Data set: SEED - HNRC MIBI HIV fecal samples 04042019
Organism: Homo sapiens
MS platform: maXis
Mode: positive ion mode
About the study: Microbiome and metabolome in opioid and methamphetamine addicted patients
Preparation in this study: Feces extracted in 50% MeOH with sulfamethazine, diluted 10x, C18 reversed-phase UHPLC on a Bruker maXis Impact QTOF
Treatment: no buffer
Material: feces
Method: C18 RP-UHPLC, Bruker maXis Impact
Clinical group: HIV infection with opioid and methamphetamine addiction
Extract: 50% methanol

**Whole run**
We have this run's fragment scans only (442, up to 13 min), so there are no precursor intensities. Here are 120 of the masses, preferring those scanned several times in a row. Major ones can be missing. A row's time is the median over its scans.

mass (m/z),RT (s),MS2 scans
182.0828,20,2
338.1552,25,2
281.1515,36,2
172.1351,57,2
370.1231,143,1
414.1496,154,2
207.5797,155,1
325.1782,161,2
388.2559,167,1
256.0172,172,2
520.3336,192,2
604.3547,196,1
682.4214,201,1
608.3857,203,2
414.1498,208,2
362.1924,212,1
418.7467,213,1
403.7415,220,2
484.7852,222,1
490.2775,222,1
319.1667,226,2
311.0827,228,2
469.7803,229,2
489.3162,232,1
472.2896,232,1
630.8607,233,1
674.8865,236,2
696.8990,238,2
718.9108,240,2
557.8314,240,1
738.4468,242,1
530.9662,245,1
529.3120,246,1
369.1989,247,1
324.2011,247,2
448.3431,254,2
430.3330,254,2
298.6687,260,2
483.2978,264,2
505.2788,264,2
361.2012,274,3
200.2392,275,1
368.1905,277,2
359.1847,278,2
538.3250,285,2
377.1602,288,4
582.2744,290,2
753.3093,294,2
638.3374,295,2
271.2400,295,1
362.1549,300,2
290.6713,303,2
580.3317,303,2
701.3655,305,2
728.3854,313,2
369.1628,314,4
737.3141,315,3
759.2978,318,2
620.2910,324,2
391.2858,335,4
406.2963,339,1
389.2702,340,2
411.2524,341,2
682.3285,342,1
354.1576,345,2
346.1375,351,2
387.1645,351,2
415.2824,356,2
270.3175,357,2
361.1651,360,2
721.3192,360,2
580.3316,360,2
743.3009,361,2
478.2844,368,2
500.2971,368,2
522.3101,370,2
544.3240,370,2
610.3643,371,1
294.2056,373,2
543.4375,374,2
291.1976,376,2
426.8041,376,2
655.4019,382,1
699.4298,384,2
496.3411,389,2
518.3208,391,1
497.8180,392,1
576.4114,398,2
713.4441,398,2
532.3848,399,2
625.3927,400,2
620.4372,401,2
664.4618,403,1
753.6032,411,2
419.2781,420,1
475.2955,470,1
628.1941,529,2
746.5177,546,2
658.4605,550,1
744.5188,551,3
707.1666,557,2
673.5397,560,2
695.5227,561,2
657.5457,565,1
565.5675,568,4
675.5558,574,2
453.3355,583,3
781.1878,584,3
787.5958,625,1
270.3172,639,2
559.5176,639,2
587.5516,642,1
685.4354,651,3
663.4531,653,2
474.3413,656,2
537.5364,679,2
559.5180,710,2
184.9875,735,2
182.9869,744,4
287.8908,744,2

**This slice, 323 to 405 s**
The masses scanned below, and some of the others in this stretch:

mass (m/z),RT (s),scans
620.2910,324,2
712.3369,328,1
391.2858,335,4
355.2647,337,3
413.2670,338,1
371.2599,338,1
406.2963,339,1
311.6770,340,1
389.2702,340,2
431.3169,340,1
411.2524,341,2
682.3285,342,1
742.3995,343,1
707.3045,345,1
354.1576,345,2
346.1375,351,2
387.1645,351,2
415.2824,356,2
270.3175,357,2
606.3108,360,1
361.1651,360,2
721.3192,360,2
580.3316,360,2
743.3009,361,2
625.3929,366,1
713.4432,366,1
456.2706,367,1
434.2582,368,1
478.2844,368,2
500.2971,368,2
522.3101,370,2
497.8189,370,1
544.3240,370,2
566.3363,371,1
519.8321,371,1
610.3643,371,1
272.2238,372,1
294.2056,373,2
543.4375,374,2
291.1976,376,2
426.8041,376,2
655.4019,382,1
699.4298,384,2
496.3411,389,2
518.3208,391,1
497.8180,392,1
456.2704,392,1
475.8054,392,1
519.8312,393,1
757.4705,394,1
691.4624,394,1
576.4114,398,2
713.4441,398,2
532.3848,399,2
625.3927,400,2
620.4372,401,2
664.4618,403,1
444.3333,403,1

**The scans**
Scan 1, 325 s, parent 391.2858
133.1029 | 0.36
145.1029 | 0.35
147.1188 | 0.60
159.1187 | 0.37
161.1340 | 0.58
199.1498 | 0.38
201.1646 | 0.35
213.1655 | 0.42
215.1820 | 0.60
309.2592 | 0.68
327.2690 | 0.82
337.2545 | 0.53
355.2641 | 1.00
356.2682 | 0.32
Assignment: Neutral formula C24H38O4 ([M+H]+); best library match 12-Ketolithocholic acid, SMILES CC(CCC(=O)O)C1CCC2C3CCC4CC(O)CCC4(C)C3CC(=O)C12C. Stereochemistry is not determined.
Peak assignments:
  133.1029 C10H13+
  145.1029 C11H13+
  147.1188 C11H15+
  159.1187 C12H15+
  161.1340 C12H17+
  199.1498 C15H19+
  201.1646 C15H21+
  213.1655 C16H21+
  215.1820 C16H23+
  309.2592 C23H33+
  327.2690 C23H35O+
  337.2545 C24H33O+
  355.2641 C24H35O2+

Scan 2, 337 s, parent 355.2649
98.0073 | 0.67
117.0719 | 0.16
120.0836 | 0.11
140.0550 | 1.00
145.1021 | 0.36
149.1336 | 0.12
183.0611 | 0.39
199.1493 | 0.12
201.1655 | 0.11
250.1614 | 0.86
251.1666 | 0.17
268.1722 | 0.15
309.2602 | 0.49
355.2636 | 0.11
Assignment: This mass peaks at the same time as that of scan 1, and the two masses fit one molecule, C24H38O4, as [M+H]+ there and [M+H-2H2O]+ here. That would make the ion C24H35O2+.

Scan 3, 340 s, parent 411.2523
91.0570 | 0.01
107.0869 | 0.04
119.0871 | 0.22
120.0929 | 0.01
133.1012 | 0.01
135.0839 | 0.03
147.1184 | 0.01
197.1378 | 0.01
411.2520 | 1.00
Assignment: Best ion formula, uncertain: C24H36NaO4+. A better scan would help confirm this. (p = 0.87).
Peak assignments:
  91.0570 C7H7+
  107.0869 C8H11+
  119.0871 C9H11+
  147.1184 C11H15+
  411.2520 C24H36NaO4+ (precursor)

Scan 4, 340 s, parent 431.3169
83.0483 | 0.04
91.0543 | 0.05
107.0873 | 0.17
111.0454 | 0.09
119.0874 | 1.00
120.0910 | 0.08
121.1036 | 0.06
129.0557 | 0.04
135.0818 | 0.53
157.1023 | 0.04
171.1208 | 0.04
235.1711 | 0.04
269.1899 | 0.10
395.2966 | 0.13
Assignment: Likely formula C27H42O4 ([M+H]+, ion C27H43O4+). (p = 0.81).
Peak assignments:
  91.0543 C7H7+
  107.0873 C8H11+
  111.0454 C6H7O2+
  119.0874 C9H11+
  121.1036 C9H13+
  135.0818 C9H11O+
  157.1023 C12H13+
  235.1711 C15H23O2+
  269.1899 C19H25O+
  395.2966 C27H39O2+

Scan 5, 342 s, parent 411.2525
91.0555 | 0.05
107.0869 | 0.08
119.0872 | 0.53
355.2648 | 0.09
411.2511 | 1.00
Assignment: Tentatively 3,12-Diketocholanic acid, CC(CCC(=O)O)C1CCC2C3CCC4CC(=O)CCC4(C)C3CC(=O)C12C (C24H36O4, [M+Na]+). A better scan would help confirm this. (p = 0.51).
Peak assignments:
  91.0555 C7H7+
  107.0869 C8H11+
  119.0872 C9H11+
  411.2511 C24H36NaO4+ (precursor)
Chance of each structure for C24H36O4 [M+Na]+:
  3,12-Diketocholanic acid, CC(CCC(=O)O)C1CCC2C3CCC4CC(=O)CCC4(C)C3CC(=O)C12C, p=51%
  3,7-Diketocholanic acid, CC(CCC(=O)O)C1CCC2C3C(=O)CC4CC(=O)CCC4(C)C3CCC12C, p=9%
  3,6-Diketocholanic acid, CC(CCC(=O)O)C1CCC2C3CC(=O)C4CC(=O)CCC4(C)C3CCC12C, p=7%
  none of these, p=33%

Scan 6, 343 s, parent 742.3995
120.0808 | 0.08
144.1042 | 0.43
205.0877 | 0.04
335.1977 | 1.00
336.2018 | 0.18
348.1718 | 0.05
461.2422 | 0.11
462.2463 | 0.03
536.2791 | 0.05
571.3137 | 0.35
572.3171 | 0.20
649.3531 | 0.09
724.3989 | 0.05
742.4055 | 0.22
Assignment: Tentative formulas, best first: C44H56NO9+, score 0.09; C37H60NO14+, score 0.08.

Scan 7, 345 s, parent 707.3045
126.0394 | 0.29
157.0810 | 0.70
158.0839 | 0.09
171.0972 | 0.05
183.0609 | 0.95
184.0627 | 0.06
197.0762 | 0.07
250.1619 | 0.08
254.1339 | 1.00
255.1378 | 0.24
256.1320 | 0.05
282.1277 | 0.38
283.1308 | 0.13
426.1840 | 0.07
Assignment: Likely formula C36H46N6O5S2 ([M+H]+, ion C36H47N6O5S2+). A better scan would help confirm this. (p = 0.82).
Peak assignments:
  157.0810 C7H13N2S+
  171.0972 C8H15N2S+
  183.0609 C8H11N2OS+
  197.0762 C9H13N2OS+
Chance of each structure for C36H46N6O5S2 [M+H]+:
  CC(C)c1nc(CN(C)C(=O)NC(CCO)C(=O)NC(CCC(Cc2ccccc2)NC(=O)OCc2cncs2)Cc2ccccc2)cs1, p=25%
  COCC(NC(=O)N(C)Cc1csc(C(C)C)n1)C(=O)NC(CCC(Cc1ccccc1)NC(=O)OCc1cncs1)Cc1ccccc1, p=6%
  CC(C)c1nc(CN(C)C(=O)NC(C(=O)NC(CCC(Cc2ccccc2)NC(=O)OCc2cncs2)Cc2ccccc2)C(C)O)cs1, p=3%
  none of these, p=66%

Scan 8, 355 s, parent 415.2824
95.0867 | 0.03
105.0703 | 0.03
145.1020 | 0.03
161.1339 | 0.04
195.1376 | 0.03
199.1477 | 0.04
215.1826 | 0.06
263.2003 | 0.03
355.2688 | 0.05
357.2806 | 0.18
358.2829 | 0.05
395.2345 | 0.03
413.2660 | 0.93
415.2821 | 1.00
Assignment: Ion formula C24H40NaO4+; adduct and structure open.

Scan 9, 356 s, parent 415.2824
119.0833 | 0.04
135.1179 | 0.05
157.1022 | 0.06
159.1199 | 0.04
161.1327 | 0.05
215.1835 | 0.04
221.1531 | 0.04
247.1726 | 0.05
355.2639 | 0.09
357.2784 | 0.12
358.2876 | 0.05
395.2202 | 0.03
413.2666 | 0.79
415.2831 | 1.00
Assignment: Ion formula C24H40NaO4+; adduct and structure open.

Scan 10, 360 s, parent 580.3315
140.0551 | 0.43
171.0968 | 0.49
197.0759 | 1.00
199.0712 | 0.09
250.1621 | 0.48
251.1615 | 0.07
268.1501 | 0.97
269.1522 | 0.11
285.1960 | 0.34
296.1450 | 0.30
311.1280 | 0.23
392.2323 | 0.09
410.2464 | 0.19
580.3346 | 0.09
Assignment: [M+H]+ of C32H45N5O3S; a weak lead is CC(C)c1nc(CN(C)C(=O)NC(C(=O)NC(Cc2ccccc2)CC(O)C(N)Cc2ccccc2)C(C)C)cs1 or something close to it. (p = 0.52).
Peak assignments:
  140.0551 C7H10NS+
  171.0968 C8H15N2S+
  197.0759 C9H13N2OS+
  251.1615 C14H23N2S+
  580.3346 C32H46N5O3S+ (precursor)
Chance of each structure for C32H45N5O3S [M+H]+:
  CC(C)c1nc(CN(C)C(=O)NC(C(=O)NC(Cc2ccccc2)CC(O)C(N)Cc2ccccc2)C(C)C)cs1, p=46%
  none of these, p=54%

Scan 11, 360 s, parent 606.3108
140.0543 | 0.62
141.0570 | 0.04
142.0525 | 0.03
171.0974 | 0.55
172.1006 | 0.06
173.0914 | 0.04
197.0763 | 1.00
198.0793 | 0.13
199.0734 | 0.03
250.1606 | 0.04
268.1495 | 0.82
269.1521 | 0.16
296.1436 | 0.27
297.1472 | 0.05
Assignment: [M+H]+ of C33H43N5O4S, probably CC(C)c1nc(CN(C)C(=O)NC(C(=O)NC(Cc2ccccc2)CC2OC(=O)NC2Cc2ccccc2)C(C)C)cs1. (p = 0.77).
Peak assignments:
  140.0543 C7H10NS+ (*Cc1csc(C(C)C)n1)
  171.0974 C8H15N2S+ (*N(C)Cc1csc(C(C)C)n1)
  197.0763 C9H13N2OS+ (*C(=O)N(C)Cc1csc(C(C)C)n1)
Chance of each structure for C33H43N5O4S [M+H]+:
  CC(C)c1nc(CN(C)C(=O)NC(C(=O)NC(Cc2ccccc2)CC2OC(=O)NC2Cc2ccccc2)C(C)C)cs1, p=77%
  none of these, p=23%

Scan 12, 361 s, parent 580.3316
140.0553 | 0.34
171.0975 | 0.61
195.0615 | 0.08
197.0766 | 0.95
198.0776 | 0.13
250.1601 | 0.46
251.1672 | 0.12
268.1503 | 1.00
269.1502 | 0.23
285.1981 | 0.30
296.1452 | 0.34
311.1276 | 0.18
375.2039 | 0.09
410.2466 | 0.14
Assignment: [M+H]+ of C32H45N5O3S; a weak lead is CC(C)c1nc(CN(C)C(=O)NC(C(=O)NC(Cc2ccccc2)CC(O)C(N)Cc2ccccc2)C(C)C)cs1 or something close to it. (p = 0.52).
Peak assignments:
  140.0553 C7H10NS+
  171.0975 C8H15N2S+
  195.0615 C9H11N2OS+
  197.0766 C9H13N2OS+
  268.1503 C13H22N3OS+
  311.1276 C18H19N2OS+
  375.2039 C22H31O3S+
Chance of each structure for C32H45N5O3S [M+H]+:
  CC(C)c1nc(CN(C)C(=O)NC(C(=O)NC(Cc2ccccc2)CC(O)C(N)Cc2ccccc2)C(C)C)cs1, p=46%
  none of these, p=54%

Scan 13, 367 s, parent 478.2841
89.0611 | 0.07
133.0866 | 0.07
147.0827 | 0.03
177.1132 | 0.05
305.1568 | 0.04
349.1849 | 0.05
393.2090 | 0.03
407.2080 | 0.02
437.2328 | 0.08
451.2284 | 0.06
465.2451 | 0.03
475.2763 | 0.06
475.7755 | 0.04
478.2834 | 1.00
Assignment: Small ions: 89.0611 C4H9O2+. Commonly read as 89.0611 (polyethylene glycol unit), though other structures fit.

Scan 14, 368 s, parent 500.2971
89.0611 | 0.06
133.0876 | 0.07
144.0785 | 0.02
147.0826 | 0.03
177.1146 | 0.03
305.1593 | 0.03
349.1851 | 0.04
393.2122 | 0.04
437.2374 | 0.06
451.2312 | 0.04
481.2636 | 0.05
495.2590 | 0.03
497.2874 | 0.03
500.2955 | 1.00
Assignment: Small ions: 89.0611 C4H9O2+. Commonly read as 89.0611 (polyethylene glycol unit), though other structures fit.

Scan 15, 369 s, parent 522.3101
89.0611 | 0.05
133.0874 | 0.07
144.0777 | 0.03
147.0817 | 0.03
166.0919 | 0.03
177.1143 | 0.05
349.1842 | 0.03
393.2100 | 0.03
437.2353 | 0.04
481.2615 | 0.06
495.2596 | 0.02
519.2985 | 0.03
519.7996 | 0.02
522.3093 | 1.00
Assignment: Small ions: 89.0611 C4H9O2+. Commonly read as 89.0611 (polyethylene glycol unit), though other structures fit.

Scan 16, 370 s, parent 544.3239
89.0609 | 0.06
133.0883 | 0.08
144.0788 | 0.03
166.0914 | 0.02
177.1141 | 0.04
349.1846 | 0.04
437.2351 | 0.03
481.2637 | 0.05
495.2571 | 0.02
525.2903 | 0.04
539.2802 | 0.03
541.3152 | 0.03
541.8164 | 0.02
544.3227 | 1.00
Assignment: Small ions: 89.0609 C4H9O2+. Commonly read as 89.0609 (polyethylene glycol unit), though other structures fit.

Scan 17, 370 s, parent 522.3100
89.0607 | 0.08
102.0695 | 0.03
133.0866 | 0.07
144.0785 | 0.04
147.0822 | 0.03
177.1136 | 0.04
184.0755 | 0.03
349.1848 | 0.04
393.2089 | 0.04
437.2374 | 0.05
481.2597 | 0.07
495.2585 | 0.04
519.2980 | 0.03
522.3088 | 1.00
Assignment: Small ions: 89.0607 C4H9O2+. Commonly read as 89.0607 (polyethylene glycol unit), though other structures fit.

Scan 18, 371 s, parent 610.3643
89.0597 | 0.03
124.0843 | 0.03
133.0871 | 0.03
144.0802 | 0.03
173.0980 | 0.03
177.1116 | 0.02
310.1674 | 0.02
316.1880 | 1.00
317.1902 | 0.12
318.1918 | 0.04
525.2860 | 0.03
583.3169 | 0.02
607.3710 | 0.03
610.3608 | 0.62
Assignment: Best ion formula, uncertain: C33H48N5O6+. This ion alone may not settle the call. (p = 0.51).
Peak assignments:
  316.1880 C14H26N3O5+
  610.3608 C33H48N5O6+ (precursor)

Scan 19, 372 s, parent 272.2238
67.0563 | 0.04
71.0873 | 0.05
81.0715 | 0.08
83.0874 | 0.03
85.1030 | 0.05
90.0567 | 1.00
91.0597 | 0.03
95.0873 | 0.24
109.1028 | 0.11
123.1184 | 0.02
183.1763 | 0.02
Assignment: C15H29NO3, [M+H]+, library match (level 2). SMILES CCCCCCCCCCCC(=O)NC(C)C(=O)O Could also be N-Dodecanoyl-N-methylglycine.
Peak assignments:
  81.0715 C6H9+
  83.0874 C6H11+
  85.1030 C6H13+
  90.0567 C3H8NO2+
  95.0873 C7H11+
  109.1028 C8H13+
  123.1184 C9H15+
  183.1763 C12H23O+

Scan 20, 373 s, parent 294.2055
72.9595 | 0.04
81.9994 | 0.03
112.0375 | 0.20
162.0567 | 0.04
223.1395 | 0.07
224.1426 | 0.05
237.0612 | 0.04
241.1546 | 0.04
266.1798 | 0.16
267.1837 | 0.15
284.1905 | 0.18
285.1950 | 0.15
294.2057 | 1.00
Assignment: Elutes with scan 19, and together they fit one molecule, C15H29NO3, as [M+H]+ there and [M+Na]+ here. Going by this scan only: [M+Na]+ of C15H29NO3; probably N-Dodecanoyl-N-methylglycine, CCCCCCCCCCCC(=O)N(C)CC(=O)O or a near isomer.

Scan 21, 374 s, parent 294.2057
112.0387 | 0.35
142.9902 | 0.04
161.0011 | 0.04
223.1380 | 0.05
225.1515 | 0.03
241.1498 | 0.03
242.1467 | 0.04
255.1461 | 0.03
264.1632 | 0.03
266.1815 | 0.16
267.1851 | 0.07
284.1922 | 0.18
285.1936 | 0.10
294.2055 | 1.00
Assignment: Elutes with scan 19, and the two masses fit one molecule, C15H29NO3, as [M+H]+ there and [M+Na]+ here. Without that clue: [M+Na]+ of C15H29NO3; probably N-Dodecanoyl-N-methylglycine, CCCCCCCCCCCC(=O)N(C)CC(=O)O or a near isomer.

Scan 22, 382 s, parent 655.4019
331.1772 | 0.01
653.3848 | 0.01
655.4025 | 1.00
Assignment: Ion formula C33H60NaO11+; adduct and structure open. This ion alone may not settle the call.

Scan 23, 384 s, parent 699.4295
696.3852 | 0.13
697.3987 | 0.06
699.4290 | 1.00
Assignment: Ion formula C35H64NaO12+; adduct and structure open. This ion alone may not settle the call.

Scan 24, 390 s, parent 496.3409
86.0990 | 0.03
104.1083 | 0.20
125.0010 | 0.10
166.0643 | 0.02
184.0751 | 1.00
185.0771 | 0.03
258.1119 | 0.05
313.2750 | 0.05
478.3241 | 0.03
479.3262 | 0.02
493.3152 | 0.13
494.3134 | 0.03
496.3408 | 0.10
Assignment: Level 3: LPC 16:0 | C24H50NO7P | [M+H]+.
Peak assignments:
  104.1083 C5H14NO+
  125.0010 C2H6O4P+
  184.0751 C5H15NO4P+
  313.2750 C19H37O3+
  496.3408 C24H51NO7P+ (precursor)

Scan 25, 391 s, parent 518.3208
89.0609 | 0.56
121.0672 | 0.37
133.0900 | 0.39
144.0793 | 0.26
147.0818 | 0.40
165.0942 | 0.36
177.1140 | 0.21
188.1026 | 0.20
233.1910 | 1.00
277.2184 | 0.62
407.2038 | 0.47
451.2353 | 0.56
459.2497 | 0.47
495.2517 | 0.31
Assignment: Elutes with scan 24, and the two masses fit one molecule, C24H50NO7P, as [M+H]+ there and [M+Na]+ here. Probably LPC 16:0, C24H50NO7P, as [M+Na]+. A better scan would help confirm this. (p = 0.71).
Peak assignments:
  121.0672 C8H9O+
  147.0818 C10H11O+
  165.0942 C10H13O2+
  459.2497 C21H41NaO7P+

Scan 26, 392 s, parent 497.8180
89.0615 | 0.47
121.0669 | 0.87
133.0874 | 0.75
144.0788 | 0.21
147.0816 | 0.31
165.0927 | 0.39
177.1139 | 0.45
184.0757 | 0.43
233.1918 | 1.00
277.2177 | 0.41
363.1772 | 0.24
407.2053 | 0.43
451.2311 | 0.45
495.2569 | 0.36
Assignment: Small ions: 89.0615 C4H9O2+. Commonly read as 89.0615 (polyethylene glycol unit), though other structures fit.

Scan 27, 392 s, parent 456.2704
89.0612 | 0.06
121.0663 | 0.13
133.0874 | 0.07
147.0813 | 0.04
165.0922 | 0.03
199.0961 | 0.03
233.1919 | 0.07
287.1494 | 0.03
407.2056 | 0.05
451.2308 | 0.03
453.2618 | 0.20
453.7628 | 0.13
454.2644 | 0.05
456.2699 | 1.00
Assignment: Small ions: 89.0612 C4H9O2+. Commonly read as 89.0612 (polyethylene glycol unit), though other structures fit.

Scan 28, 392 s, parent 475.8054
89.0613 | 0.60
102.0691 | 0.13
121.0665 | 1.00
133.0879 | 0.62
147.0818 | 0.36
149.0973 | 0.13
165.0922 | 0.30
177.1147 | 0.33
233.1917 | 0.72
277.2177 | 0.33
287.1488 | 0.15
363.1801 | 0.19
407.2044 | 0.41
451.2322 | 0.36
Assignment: Small ions: 89.0613 C4H9O2+. Commonly read as 89.0613 (polyethylene glycol unit), though other structures fit.

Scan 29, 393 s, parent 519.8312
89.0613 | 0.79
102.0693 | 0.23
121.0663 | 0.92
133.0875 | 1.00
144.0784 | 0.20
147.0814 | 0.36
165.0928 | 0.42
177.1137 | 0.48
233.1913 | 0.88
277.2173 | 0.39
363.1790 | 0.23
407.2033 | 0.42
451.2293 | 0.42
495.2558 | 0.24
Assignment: Small ions: 89.0613 C4H9O2+. Commonly read as 89.0613 (polyethylene glycol unit), though other structures fit.

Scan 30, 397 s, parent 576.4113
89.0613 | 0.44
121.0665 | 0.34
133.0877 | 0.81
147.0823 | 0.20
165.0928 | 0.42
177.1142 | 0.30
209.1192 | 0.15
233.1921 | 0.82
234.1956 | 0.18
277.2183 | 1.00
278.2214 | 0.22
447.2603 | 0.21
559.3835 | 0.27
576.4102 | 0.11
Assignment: Tentatively Anapoe-X-114, CC(C)(C)CC(C)(C)c1ccc(OCCOCCOCCOCCOCCOCCOCCOCCO)cc1 (C30H54O9, [M+NH4]+). (p = 0.51).
Peak assignments:
  89.0613 C4H9O2+
  121.0665 C8H9O+
  133.0877 C6H13O3+
  147.0823 C10H11O+
  165.0928 C10H13O2+
  177.1142 C8H17O4+
  209.1192 C12H17O3+
  233.1921 C16H25O+
  277.2183 C18H29O2+
  447.2603 C22H39O9+
  559.3835 C30H55O9+
  576.4102 C30H58NO9+ (precursor)
Chance of each structure for C30H54O9 [M+NH4]+:
  Anapoe-X-114, CC(C)(C)CC(C)(C)c1ccc(OCCOCCOCCOCCOCCOCCOCCOCCO)cc1, p=51%
  CCCCCCCCc1ccc(OCCOCCOCCOCCOCCOCCOCCOCCO)cc1, p=11%
  none of these, p=38%

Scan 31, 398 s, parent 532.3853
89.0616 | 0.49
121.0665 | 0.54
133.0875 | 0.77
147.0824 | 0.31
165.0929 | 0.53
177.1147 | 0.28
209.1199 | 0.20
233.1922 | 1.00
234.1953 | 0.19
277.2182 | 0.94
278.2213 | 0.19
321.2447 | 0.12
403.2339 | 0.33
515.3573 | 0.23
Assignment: [M+NH4]+ of C28H50O8, probably CC(C)(C)CC(C)(C)c1ccc(OCCOCCOCCOCCOCCOCCOCCO)cc1. A better scan would help confirm this. (p = 0.71).
Peak assignments:
  121.0665 C8H9O+
  147.0824 C10H11O+
  165.0929 C10H13O2+
  209.1199 C12H17O3+
  233.1922 C16H25O+ (*CCOc1ccc(C(C)(C)CC(C)(C)C)cc1)
  277.2182 C18H29O2+ (*CCOCCOc1ccc(C(C)(C)CC(C)(C)C)cc1)
  403.2339 C20H35O8+ (*c1ccc(OCCOCCOCCOCCOCCOCCOCCO)cc1)
  515.3573 C28H51O8+
Chance of each structure for C28H50O8 [M+NH4]+:
  CC(C)(C)CC(C)(C)c1ccc(OCCOCCOCCOCCOCCOCCOCCO)cc1, p=71%
  none of these, p=29%

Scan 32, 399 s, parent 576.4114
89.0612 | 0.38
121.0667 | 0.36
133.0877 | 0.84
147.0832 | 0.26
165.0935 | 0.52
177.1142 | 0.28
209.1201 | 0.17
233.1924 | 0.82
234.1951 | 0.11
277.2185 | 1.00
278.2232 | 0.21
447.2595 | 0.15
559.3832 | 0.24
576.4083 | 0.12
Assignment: Tentatively Anapoe-X-114, CC(C)(C)CC(C)(C)c1ccc(OCCOCCOCCOCCOCCOCCOCCOCCO)cc1 (C30H54O9, [M+NH4]+). (p = 0.59).
Peak assignments:
  89.0612 C4H9O2+
  121.0667 C8H9O+
  133.0877 C6H13O3+
  147.0832 C10H11O+
  165.0935 C10H13O2+
  177.1142 C8H17O4+
  209.1201 C12H17O3+
  233.1924 C16H25O+
  277.2185 C18H29O2+
  447.2595 C22H39O9+
  559.3832 C30H55O9+
Chance of each structure for C30H54O9 [M+NH4]+:
  Anapoe-X-114, CC(C)(C)CC(C)(C)c1ccc(OCCOCCOCCOCCOCCOCCOCCOCCO)cc1, p=59%
  none of these, p=41%

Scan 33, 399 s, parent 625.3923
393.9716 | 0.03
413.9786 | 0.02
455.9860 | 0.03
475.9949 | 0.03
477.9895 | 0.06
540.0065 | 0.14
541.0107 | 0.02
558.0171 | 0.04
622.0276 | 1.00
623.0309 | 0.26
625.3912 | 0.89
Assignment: Ion formula C32H58NaO10+; adduct and structure open. This ion alone may not settle the call. Much of the strong signal is not assigned to this ion.

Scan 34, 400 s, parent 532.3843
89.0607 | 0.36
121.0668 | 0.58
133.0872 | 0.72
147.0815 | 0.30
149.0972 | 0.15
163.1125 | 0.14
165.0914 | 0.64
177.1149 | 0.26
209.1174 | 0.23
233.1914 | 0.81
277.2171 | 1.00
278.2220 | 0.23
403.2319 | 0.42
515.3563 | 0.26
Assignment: [M+NH4]+ of C28H50O8, probably CC(C)(C)CC(C)(C)c1ccc(OCCOCCOCCOCCOCCOCCOCCO)cc1. (p = 0.75).
Peak assignments:
  121.0668 C8H9O+
  147.0815 C10H11O+
  149.0972 C10H13O+
  163.1125 C11H15O+
  165.0914 C10H13O2+
  209.1174 C12H17O3+
  233.1914 C16H25O+ (*CCOc1ccc(C(C)(C)CC(C)(C)C)cc1)
  277.2171 C18H29O2+ (*CCOCCOc1ccc(C(C)(C)CC(C)(C)C)cc1)
  403.2319 C20H35O8+ (*c1ccc(OCCOCCOCCOCCOCCOCCOCCO)cc1)
Chance of each structure for C28H50O8 [M+NH4]+:
  CC(C)(C)CC(C)(C)c1ccc(OCCOCCOCCOCCOCCOCCOCCO)cc1, p=75%
  none of these, p=25%

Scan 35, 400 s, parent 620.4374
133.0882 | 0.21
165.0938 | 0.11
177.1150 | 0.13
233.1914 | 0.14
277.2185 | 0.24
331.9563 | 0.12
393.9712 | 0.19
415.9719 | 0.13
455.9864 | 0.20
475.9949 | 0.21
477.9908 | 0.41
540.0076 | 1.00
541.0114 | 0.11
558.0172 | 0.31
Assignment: Ion formula C32H62NO10+; adduct and structure open. A better scan would help confirm this. Much of the strong signal is not assigned to this ion.

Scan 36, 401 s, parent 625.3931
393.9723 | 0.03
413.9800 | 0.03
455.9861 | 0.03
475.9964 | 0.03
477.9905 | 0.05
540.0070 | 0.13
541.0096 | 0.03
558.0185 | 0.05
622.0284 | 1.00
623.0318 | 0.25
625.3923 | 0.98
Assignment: Best ion formula, uncertain: C32H58NaO10+. This ion alone may not settle the call. Much of the strong signal is not assigned to this ion.

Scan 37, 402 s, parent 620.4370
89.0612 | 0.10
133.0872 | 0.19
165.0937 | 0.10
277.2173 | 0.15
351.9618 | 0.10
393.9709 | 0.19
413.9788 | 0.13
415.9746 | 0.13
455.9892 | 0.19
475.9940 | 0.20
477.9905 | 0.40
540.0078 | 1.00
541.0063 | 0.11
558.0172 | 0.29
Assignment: Ion formula C32H62NO10+; adduct and structure open. A better scan would help confirm this. Much of the strong signal is not assigned to this ion.

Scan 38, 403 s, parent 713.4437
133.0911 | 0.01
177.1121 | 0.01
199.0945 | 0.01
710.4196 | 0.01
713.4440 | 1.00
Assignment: Best ion formula, uncertain: C36H66NaO12+. A better scan would help confirm this.

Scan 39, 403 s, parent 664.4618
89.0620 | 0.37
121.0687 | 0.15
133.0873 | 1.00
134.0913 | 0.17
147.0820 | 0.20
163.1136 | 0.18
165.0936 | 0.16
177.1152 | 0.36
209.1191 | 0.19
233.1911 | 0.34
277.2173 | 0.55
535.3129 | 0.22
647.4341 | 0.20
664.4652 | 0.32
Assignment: [M+NH4]+ of C34H62O11; a weak lead is Oxtoxynol-10, CC(C)(C)CC(C)(C)c1ccc(OCCOCCOCCOCCOCCOCCOCCOCCOCCOCCO)cc1 or something close to it. (p = 0.51).
Peak assignments:
  89.0620 C4H9O2+
  133.0873 C6H13O3+
  147.0820 C10H11O+
  163.1136 C11H15O+
  165.0936 C10H13O2+
  177.1152 C8H17O4+
  209.1191 C12H17O3+
  233.1911 C16H25O+
  277.2173 C18H29O2+
  535.3129 C26H47O11+
  664.4652 C34H66NO11+ (precursor)
Chance of each structure for C34H62O11 [M+NH4]+:
  Oxtoxynol-10, CC(C)(C)CC(C)(C)c1ccc(OCCOCCOCCOCCOCCOCCOCCOCCOCCOCCO)cc1, p=39%
  CCCCCCCCc1ccc(OCCOCCOCCOCCOCCOCCOCCOCCOCCOCCO)cc1, p=6%
  CCCCCC(C)(C)c1ccc(OCCOCCOCCOCCOCCOCCOCCOCCOCCOCCO)cc1, p=4%
  none of these, p=51%

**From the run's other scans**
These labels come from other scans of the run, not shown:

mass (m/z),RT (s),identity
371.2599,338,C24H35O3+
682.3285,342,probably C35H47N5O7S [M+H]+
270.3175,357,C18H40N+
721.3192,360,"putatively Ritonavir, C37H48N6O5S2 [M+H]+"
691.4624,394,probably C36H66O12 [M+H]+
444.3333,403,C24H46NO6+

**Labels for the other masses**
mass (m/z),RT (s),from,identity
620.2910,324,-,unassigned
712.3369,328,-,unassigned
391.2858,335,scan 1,"putatively 12-Ketolithocholic acid, C24H38O4 [M+H]+"
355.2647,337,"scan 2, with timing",probably [M+H-2H2O]+ of the molecule that gives 391.2858 (putatively 12-Ketolithocholic acid)
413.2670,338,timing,probably [M+Na]+ of the molecule that gives 391.2858 (putatively 12-Ketolithocholic acid)
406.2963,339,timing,"probably [M+NH4]+ of the molecule that gives 411.2524 (tentatively 3,12-Diketocholanic acid)"
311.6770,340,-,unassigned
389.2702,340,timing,"probably [M+H]+ of the molecule that gives 411.2524 (tentatively 3,12-Diketocholanic acid)"
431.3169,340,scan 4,probably C27H42O4 [M+H]+
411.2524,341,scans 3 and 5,"tentatively 3,12-Diketocholanic acid, C24H36O4 [M+Na]+"
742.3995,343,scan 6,unassigned
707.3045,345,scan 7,probably C36H46N6O5S2 [M+H]+
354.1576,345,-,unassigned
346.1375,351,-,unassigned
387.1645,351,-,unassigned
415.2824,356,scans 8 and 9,probably C24H40NaO4+
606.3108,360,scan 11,"likely CC(C)c1nc(CN(C)C(=O)NC(C(=O)NC(Cc2ccccc2)CC2OC(=O)NC2Cc2ccccc2)C(C)C)cs1, C33H43N5O4S [M+H]+"
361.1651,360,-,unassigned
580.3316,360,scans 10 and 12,"tentatively CC(C)c1nc(CN(C)C(=O)NC(C(=O)NC(Cc2ccccc2)CC(O)C(N)Cc2ccccc2)C(C)C)cs1 or an isomer, C32H45N5O3S [M+H]+"
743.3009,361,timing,probably [M+Na]+ of the molecule that gives 721.3192 (putatively Ritonavir)
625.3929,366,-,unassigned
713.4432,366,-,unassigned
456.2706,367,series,"probably an ethoxylated polymer, one of a series 44.026 Da apart in neutral mass"
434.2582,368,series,"probably an ethoxylated polymer, one of a series 44.026 Da apart in neutral mass"
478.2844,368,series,"probably an ethoxylated polymer, one of a series 44.026 Da apart in neutral mass"
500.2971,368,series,"probably an ethoxylated polymer, one of a series 44.026 Da apart in neutral mass"
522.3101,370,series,"probably an ethoxylated polymer, one of a series 44.026 Da apart in neutral mass"
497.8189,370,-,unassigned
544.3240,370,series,"probably an ethoxylated polymer, one of a series 44.026 Da apart in neutral mass"
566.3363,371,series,"probably an ethoxylated polymer, one of a series 44.026 Da apart in neutral mass"
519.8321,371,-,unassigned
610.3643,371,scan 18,tentatively C33H48N5O6+
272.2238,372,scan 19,"putatively CCCCCCCCCCCC(=O)NC(C)C(=O)O or an isomer, C15H29NO3 [M+H]+"
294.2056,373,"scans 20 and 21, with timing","likely N-Dodecanoyl-N-methylglycine or an isomer, C15H29NO3 [M+Na]+, usually a lab contaminant, though it may just be [M+Na]+ of the molecule that gives 272.2238 (putatively CCCCCCCCCCCC(=O)NC(C)C(=O)O or an isomer)"
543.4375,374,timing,probably [2M+H]+ of the molecule that gives 272.2238 (putatively CCCCCCCCCCCC(=O)NC(C)C(=O)O or an isomer)
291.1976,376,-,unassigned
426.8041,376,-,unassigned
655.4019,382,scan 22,probably C33H60NaO11+
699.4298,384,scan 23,probably C35H64NaO12+
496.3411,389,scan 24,"LPC 16:0, C24H50NO7P [M+H]+"
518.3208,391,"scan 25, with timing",probably [M+Na]+ of the molecule that gives 496.3411 (LPC 16:0)
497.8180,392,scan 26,unassigned
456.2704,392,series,"probably an ethoxylated polymer, one of a series 44.026 Da apart in neutral mass"
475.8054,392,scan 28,unassigned
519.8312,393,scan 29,unassigned
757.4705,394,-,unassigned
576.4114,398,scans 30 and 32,"tentatively Anapoe-X-114, C30H54O9 [M+NH4]+, usually a lab contaminant"
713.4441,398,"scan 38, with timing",probably [M+Na]+ of the molecule that gives 691.4624 (C36H66O12)
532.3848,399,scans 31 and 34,"likely CC(C)(C)CC(C)(C)c1ccc(OCCOCCOCCOCCOCCOCCOCCO)cc1, C28H50O8 [M+NH4]+, usually a lab contaminant"
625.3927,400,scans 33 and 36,probably C32H58NaO10+ (the spectrum may be mixed)
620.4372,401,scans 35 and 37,probably C32H62NO10+ (the spectrum may be mixed)
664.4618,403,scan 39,"tentatively Oxtoxynol-10 or an isomer, C34H62O11 [M+NH4]+, usually a lab contaminant"

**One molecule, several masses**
- At 335 s, 3 masses probably come from one molecule, putatively 12-Ketolithocholic acid (C24H38O4): 391.2858 [M+H]+, 413.2670 [M+Na]+ and 355.2647 [M+H-2H2O]+.
- At 341 s, 3 masses probably come from one molecule, tentatively 3,12-Diketocholanic acid (C24H36O4): 411.2524 [M+Na]+, 389.2702 [M+H]+ and 406.2963 [M+NH4]+.
- At 360 s, 2 masses probably come from one molecule, putatively Ritonavir (C37H48N6O5S2): 721.3192 [M+H]+ and 743.3009 [M+Na]+.
- At 372 s, 2 masses probably come from one molecule, putatively CCCCCCCCCCCC(=O)NC(C)C(=O)O or an isomer (C15H29NO3): 272.2238 [M+H]+ and 543.4375 [2M+H]+.
- At 389 s, 2 masses probably come from one molecule, LPC 16:0 (C24H50NO7P): 496.3411 [M+H]+ and 518.3208 [M+Na]+.
- At 394 s, 2 masses probably come from one molecule, C36H66O12: 691.4624 [M+H]+ and 713.4441 [M+Na]+.